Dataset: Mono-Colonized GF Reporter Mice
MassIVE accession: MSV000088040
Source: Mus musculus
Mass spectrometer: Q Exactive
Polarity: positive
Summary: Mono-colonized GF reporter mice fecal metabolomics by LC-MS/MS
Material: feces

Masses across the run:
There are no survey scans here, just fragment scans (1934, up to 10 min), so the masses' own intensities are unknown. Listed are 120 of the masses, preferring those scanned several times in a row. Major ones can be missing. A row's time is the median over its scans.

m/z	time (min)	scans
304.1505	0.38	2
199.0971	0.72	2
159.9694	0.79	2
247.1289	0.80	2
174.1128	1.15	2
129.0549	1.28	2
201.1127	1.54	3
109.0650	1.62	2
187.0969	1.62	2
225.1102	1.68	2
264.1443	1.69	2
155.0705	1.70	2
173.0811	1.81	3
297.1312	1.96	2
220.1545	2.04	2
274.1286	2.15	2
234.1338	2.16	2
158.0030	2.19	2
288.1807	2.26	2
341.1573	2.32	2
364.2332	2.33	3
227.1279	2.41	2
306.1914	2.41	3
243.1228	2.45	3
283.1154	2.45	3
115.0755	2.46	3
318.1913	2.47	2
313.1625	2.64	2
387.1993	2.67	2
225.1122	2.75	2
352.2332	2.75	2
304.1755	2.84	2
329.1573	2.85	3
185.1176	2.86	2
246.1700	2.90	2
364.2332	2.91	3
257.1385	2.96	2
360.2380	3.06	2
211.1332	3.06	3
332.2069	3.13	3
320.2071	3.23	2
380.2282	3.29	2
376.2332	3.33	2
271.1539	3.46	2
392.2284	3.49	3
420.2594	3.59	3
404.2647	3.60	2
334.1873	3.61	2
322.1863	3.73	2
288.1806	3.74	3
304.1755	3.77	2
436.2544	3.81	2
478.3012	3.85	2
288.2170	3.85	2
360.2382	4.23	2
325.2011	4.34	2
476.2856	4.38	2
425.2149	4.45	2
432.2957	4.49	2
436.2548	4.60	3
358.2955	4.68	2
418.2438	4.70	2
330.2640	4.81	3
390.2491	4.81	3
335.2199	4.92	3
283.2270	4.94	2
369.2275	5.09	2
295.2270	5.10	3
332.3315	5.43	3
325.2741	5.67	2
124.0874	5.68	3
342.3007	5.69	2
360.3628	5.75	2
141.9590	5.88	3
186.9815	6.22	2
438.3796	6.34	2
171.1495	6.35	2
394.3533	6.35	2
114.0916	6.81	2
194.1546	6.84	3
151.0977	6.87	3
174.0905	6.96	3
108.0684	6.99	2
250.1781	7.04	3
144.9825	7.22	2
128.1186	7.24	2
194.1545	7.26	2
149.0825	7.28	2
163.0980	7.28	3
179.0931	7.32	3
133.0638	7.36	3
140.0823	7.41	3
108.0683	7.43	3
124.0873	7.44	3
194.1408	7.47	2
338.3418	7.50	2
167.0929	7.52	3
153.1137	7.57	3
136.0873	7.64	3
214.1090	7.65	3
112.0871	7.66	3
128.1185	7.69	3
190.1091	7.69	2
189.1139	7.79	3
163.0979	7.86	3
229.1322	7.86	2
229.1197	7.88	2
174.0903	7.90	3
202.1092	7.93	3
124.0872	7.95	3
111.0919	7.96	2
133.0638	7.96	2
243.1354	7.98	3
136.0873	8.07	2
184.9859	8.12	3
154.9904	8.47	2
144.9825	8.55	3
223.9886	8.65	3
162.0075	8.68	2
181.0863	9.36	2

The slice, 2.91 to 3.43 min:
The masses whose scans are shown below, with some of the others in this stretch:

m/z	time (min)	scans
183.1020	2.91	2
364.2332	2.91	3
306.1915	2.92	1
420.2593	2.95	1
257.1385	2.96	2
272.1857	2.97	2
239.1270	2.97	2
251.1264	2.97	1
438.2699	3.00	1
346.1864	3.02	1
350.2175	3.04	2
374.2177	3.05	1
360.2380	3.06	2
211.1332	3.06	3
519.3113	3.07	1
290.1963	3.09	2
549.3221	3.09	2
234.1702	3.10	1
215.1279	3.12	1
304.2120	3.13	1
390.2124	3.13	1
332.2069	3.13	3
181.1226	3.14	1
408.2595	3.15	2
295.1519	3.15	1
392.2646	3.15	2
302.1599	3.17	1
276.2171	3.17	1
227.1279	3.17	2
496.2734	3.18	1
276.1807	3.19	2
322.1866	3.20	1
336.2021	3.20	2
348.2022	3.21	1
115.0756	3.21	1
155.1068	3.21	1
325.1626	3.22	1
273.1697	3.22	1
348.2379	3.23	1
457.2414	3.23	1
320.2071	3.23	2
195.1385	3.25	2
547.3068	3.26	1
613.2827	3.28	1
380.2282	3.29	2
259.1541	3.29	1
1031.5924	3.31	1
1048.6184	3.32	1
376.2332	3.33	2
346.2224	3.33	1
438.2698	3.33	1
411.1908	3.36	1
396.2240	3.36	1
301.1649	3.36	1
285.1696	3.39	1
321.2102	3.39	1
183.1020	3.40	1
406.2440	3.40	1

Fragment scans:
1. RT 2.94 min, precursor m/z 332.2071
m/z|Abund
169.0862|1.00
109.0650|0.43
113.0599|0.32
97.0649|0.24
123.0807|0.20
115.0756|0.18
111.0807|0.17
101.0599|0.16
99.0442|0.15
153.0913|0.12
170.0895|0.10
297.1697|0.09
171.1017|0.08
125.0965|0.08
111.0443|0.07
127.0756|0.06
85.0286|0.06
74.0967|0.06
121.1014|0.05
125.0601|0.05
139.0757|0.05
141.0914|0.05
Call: Fragment formulas: 169.0862 C9H13O3+, 115.0756 C6H11O2+, 113.0599 C6H9O2+, 111.0807 C7H11O+, 109.0650 C7H9O+, 97.0649 C6H9O+. Ion formula C16H30NO6+; adduct and structure open.

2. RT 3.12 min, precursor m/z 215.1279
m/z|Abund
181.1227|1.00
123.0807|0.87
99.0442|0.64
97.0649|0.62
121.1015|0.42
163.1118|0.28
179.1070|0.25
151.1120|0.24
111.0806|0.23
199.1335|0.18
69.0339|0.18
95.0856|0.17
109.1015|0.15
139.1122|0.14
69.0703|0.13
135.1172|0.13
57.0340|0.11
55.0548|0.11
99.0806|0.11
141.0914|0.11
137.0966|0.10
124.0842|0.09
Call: Assigned product ions: 179.1070 C11H15O2+, 99.0442 C5H7O2+, 97.0649 C6H9O+. Ion formula C11H19O4+; adduct and structure open.

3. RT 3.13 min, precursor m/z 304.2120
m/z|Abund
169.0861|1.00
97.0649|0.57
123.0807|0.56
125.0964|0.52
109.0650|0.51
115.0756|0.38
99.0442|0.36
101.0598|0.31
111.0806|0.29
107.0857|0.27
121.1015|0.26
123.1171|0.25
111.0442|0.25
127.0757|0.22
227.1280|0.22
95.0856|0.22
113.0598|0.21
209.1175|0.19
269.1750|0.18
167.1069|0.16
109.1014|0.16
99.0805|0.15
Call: Best ion formula, uncertain: C15H30NO5+. This ion alone may not settle the call.

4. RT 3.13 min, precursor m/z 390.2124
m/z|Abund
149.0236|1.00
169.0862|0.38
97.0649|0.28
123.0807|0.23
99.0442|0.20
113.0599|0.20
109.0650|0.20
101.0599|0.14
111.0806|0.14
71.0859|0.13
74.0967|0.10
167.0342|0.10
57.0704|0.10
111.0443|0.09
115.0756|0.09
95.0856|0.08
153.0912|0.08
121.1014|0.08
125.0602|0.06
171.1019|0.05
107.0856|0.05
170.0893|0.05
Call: Peaks explained: 169.0862 C9H13O3+, 149.0236 C8H5O3+, 97.0649 C6H9O+. C18H32NO8+; most likely C18H28O8 as [M+NH4]+. No structure assigned.

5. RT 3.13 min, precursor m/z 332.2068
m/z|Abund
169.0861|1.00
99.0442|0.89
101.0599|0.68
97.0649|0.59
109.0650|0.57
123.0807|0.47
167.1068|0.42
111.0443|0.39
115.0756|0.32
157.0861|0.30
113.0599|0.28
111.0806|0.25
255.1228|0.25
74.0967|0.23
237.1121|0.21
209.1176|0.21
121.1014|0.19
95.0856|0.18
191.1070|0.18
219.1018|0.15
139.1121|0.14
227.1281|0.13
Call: Best ion formula, uncertain: C16H30NO6+. This scan alone may not settle the call.

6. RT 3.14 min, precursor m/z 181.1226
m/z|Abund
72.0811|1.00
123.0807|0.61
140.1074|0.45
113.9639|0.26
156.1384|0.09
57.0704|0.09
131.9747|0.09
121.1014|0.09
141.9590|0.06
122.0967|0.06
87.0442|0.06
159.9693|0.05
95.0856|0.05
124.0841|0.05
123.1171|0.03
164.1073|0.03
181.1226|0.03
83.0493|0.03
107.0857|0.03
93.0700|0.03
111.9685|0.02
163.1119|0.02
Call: C11H17O2+; most likely C11H16O2 as [M+H]+. No structure assigned. Much of the strong signal is not assigned to this ion.

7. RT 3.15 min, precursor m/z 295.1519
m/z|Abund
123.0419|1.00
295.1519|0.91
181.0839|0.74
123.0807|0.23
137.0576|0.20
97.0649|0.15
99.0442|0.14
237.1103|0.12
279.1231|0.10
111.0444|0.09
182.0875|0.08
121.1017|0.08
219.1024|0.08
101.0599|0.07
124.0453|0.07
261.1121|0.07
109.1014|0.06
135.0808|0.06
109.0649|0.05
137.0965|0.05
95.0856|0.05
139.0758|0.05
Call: C14H24NaO5+; most likely C14H24O5 as [M+Na]+. No structure assigned.

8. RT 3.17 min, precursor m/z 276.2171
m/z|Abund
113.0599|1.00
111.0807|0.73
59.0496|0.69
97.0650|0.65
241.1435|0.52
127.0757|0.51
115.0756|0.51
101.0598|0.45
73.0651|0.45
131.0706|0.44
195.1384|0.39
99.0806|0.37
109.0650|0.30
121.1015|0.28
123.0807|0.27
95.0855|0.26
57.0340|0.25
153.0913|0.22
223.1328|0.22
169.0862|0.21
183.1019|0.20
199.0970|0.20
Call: C14H30NO4+; most likely C14H26O4 as [M+NH4]+. No structure assigned. This scan alone may not settle the call.

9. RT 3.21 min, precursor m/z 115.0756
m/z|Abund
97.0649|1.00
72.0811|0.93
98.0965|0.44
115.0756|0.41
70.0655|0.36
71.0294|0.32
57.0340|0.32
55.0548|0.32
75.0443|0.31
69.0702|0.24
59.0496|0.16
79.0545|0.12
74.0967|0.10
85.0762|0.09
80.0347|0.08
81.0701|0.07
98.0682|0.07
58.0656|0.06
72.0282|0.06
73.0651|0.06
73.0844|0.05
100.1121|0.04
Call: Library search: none. No confident formula. Mass differences fit H2O to 97.0649, 2 H2O to 79.0545, CH2O2 to 69.0702, C2H4O2 to 55.0548. Fragments with one fitting formula: 97.0649 C6H9O+, 75.0443 C3H7O2+, 70.0655 C4H8N+, 57.0340 C3H5O+, 55.0548 C4H7+. Commonly read as 70.0655 (proline immonium), though other structures fit.

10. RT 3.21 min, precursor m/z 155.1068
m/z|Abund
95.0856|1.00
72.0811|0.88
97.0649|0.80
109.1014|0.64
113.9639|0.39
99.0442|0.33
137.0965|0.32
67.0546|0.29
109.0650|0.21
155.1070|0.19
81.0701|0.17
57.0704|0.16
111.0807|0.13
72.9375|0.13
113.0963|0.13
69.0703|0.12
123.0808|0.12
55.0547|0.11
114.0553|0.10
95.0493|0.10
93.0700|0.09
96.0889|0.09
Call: C9H15O2+; most likely C9H14O2 as [M+H]+. No structure assigned.

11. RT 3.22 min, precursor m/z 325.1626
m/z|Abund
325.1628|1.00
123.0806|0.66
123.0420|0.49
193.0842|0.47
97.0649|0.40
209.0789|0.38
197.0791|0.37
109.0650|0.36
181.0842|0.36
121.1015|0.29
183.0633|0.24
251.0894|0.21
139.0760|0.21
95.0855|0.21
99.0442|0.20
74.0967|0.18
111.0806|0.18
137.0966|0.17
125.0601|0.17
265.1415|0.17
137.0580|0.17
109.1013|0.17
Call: Best ion formula, uncertain: C15H26NaO6+. This scan alone may not settle the call.

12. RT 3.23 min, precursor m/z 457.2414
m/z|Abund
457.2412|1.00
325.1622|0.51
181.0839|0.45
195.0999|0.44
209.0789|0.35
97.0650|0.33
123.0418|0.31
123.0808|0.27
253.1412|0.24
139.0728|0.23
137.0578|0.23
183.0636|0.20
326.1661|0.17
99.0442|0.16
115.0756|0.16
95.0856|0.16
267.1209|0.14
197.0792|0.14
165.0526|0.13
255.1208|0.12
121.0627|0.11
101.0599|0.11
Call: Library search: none. No confident formula. Fragments with one fitting formula: 115.0756 C6H11O2+, 101.0599 C5H9O2+, 99.0442 C5H7O2+, 97.0650 C6H9O+, 95.0856 C7H11+.

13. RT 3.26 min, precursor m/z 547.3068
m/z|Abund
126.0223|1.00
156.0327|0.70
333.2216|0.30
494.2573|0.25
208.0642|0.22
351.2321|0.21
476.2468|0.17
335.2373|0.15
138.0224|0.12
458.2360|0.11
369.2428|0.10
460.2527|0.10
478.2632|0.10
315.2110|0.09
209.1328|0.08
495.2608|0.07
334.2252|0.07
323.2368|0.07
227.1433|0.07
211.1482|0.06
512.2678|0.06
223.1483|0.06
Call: Best ion formula, uncertain: C26H47N2O8S+. This scan alone may not settle the call.

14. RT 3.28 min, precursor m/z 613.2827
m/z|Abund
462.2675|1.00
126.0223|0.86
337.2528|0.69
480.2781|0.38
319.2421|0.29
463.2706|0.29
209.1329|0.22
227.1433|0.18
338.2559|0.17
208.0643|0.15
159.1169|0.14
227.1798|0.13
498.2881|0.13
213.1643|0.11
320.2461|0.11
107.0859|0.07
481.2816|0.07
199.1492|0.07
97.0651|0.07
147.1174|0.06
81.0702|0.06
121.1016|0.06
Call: [M+NH4]+ of C26H45NO10S2; a weak lead is 3-Sulfocholyltaurine, CC(CCC(=O)NCCS(=O)(=O)O)C1CCC2C3C(O)CC4CC(OS(=O)(=O)O)CCC4(C)C3CC(O)C12C or something close to it. Class: Steroids and steroid derivatives.
Candidates for C26H45NO10S2 [M+NH4]+, with the chance of each: 3-Sulfocholyltaurine, CC(CCC(=O)NCCS(=O)(=O)O)C1CCC2C3C(O)CC4CC(OS(=O)(=O)O)CCC4(C)C3CC(O)C12C, p=28%; CC(CCC(=O)NCCS(=O)(=O)O)C1CCC2C3C(OS(=O)(=O)O)CC4CC(O)CCC4(C)C3CC(O)C12C, p=14%; CC(CCC(=O)NCCS(=O)(=O)O)C1CCC2C3C(O)CC4CC(O)CCC4(C)C3CC(OS(=O)(=O)O)C12C (in silico), p=3%; none of these, p=55%

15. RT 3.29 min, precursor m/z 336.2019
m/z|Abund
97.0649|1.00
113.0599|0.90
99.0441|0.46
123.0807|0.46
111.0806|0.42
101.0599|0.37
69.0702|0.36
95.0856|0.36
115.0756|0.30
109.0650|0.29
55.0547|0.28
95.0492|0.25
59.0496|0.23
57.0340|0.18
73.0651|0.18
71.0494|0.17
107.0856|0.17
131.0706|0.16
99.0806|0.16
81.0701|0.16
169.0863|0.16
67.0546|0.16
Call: C15H30NO7+; most likely C15H26O7 as [M+NH4]+. No structure assigned.

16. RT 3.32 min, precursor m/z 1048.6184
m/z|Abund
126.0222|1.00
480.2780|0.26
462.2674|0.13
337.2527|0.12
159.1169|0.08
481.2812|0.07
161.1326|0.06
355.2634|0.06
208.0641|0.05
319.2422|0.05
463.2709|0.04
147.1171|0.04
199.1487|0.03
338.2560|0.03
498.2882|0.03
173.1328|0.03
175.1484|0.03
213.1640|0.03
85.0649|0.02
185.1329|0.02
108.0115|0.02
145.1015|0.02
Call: [2M+NH4]+ of C26H45NO7S; a weak lead is taurohyocholic acid, CC(CCC(=O)NCCS(=O)(=O)O)C1CCC2C3C(O)C(O)C4CC(O)CCC4(C)C3CCC12C or something close to it. Class: Steroids and steroid derivatives. This ion alone may not settle the call.

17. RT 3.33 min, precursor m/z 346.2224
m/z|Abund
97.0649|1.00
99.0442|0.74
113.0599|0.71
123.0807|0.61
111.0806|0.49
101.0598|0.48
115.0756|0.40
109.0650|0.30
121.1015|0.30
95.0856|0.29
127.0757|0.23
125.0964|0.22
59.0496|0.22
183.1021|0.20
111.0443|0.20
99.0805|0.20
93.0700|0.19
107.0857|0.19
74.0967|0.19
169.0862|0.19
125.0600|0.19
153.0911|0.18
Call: C17H32NO6+; most likely C17H28O6 as [M+NH4]+. No structure assigned.

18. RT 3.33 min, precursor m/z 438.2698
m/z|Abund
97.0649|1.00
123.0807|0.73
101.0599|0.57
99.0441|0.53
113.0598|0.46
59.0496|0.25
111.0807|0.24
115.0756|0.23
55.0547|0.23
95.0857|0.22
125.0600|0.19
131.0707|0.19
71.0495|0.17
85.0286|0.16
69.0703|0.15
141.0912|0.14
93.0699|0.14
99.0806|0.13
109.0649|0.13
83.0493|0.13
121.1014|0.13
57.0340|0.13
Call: C20H40NO9+; most likely C20H36O9 as [M+NH4]+. No structure assigned.

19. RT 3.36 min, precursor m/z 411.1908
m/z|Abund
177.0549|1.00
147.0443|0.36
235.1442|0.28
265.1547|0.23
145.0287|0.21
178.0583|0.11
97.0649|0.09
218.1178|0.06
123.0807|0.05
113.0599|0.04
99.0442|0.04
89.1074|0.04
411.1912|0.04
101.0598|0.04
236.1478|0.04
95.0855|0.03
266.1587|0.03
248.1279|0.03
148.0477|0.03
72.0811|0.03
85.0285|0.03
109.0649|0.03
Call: [M+H]+ of C23H26N2O5, probably COc1cc(C=CC(=O)NCCCCNC(=O)C=Cc2ccc(O)cc2)ccc1O. Class: Cinnamic acids and derivatives.
Candidates for C23H26N2O5 [M+H]+, with the chance of each: COc1cc(C=CC(=O)NCCCCNC(=O)C=Cc2ccc(O)cc2)ccc1O, p=70%; Coumaroyl feruloylputrescine, COc1cc(C=CC(=O)N(CCCCN)C(=O)C=Cc2ccc(O)cc2)ccc1O, p=4%; none of these, p=26%

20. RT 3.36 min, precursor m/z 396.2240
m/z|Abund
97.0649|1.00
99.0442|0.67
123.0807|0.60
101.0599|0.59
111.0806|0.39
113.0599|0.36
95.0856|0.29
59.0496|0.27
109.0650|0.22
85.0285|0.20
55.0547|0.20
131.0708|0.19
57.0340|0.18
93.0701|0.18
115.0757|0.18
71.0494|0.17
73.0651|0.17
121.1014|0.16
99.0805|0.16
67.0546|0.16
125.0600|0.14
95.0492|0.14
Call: Fragments: 113.0599 C6H9O2+, 111.0806 C7H11O+, 101.0599 C5H9O2+, 99.0442 C5H7O2+, 97.0649 C6H9O+, 95.0856 C7H11+. C17H34NO9+; most likely C17H30O9 as [M+NH4]+. No structure assigned.

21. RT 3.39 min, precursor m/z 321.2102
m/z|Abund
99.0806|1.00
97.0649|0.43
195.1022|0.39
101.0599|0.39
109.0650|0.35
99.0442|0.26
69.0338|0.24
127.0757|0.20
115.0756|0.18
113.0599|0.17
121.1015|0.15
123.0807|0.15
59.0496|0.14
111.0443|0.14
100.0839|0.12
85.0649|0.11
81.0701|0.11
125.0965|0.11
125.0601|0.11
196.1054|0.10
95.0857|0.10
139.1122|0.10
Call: C15H30NO6+; most likely C15H26O6 as [M+NH4]+. No structure assigned. What was isolated is the M+1 isotope of that ion.

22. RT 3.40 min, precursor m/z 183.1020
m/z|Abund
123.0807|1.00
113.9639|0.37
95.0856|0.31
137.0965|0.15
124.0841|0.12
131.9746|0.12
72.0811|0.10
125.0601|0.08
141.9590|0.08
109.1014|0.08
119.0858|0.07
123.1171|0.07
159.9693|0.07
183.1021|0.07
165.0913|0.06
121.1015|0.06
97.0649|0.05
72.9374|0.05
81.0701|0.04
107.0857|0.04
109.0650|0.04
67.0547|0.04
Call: C10H15O3+; most likely C10H14O3 as [M+H]+. No structure assigned.

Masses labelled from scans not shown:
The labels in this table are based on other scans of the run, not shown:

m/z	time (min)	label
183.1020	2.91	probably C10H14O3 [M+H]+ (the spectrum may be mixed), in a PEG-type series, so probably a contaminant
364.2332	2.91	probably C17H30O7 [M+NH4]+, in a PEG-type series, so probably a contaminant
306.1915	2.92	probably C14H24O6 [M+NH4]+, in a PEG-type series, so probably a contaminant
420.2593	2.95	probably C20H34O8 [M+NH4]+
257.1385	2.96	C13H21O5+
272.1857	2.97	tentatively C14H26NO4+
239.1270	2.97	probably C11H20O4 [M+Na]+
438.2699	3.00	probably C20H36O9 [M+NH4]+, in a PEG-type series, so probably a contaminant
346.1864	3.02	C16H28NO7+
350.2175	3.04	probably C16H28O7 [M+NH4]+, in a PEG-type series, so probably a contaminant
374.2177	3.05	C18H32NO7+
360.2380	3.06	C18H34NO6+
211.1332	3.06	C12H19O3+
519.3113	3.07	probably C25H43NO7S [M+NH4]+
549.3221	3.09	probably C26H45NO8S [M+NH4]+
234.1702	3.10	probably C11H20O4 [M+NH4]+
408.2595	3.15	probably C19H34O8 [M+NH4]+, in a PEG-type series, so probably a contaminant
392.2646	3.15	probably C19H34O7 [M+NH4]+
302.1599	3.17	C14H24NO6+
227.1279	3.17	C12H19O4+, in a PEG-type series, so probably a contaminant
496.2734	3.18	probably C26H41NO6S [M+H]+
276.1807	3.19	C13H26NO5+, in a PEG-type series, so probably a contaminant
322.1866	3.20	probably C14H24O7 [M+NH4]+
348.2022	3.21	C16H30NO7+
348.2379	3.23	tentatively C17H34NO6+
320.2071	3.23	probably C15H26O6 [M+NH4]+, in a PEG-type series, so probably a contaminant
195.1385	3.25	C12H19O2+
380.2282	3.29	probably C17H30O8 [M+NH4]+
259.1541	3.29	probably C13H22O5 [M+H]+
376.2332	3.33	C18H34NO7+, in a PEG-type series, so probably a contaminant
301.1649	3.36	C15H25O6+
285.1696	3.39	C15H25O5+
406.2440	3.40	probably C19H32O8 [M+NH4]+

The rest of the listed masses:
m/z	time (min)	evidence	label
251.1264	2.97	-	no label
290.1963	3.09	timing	probably [M+NH4]+ of the molecule that gives 295.1519 (C14H24O5)
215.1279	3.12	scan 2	C11H19O4+
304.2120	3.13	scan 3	tentatively C15H30NO5+
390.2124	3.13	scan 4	probably C18H28O8 [M+NH4]+
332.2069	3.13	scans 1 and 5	C16H30NO6+, in a PEG-type series, so probably a contaminant
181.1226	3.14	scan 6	probably C11H16O2 [M+H]+ (the spectrum may be mixed)
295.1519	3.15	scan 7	probably C14H24O5 [M+Na]+
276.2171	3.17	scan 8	probably C14H26O4 [M+NH4]+
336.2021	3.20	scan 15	probably C15H26O7 [M+NH4]+
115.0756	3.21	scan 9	no label
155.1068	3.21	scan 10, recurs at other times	probably C9H14O2 [M+H]+ (perhaps background, or a peak's tail)
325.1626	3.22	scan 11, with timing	probably [M+Na]+ of the molecule that gives 320.2071 (C15H26O6), in a PEG-type series, so probably a contaminant
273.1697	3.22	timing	probably [M+H]+ of the molecule that gives 295.1519 (C14H24O5)
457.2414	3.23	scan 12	no label
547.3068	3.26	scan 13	tentatively C26H47N2O8S+
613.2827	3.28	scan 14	tentatively 3-Sulfocholyltaurine or an isomer, C26H45NO10S2 [M+NH4]+
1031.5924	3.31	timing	probably [2M+H]+ of the molecule that gives 1048.6184 (tentatively taurohyocholic acid or an isomer)
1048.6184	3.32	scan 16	tentatively taurohyocholic acid or an isomer, C26H45NO7S [2M+NH4]+
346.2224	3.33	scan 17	probably C17H28O6 [M+NH4]+
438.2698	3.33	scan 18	probably C20H36O9 [M+NH4]+
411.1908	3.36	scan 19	likely COc1cc(C=CC(=O)NCCCCNC(=O)C=Cc2ccc(O)cc2)ccc1O, C23H26N2O5 [M+H]+
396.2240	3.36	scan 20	probably C17H30O9 [M+NH4]+
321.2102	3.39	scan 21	perhaps an isotope peak of C15H30NO6+
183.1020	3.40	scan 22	probably C10H14O3 [M+H]+, in a PEG-type series, so probably a contaminant

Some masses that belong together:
- At 3.15 min, 3 masses probably come from one molecule, C14H24O5: 295.1519 [M+Na]+, 273.1697 [M+H]+ and 290.1963 [M+NH4]+.
- At 3.23 min, 2 masses probably come from one molecule, C15H26O6, in a PEG-type series, so probably a contaminant: 320.2071 [M+NH4]+ and 325.1626 [M+Na]+.
- At 3.32 min, 2 masses probably come from one molecule, tentatively taurohyocholic acid or an isomer (C26H45NO7S): 1048.6184 [2M+NH4]+ and 1031.5924 [2M+H]+.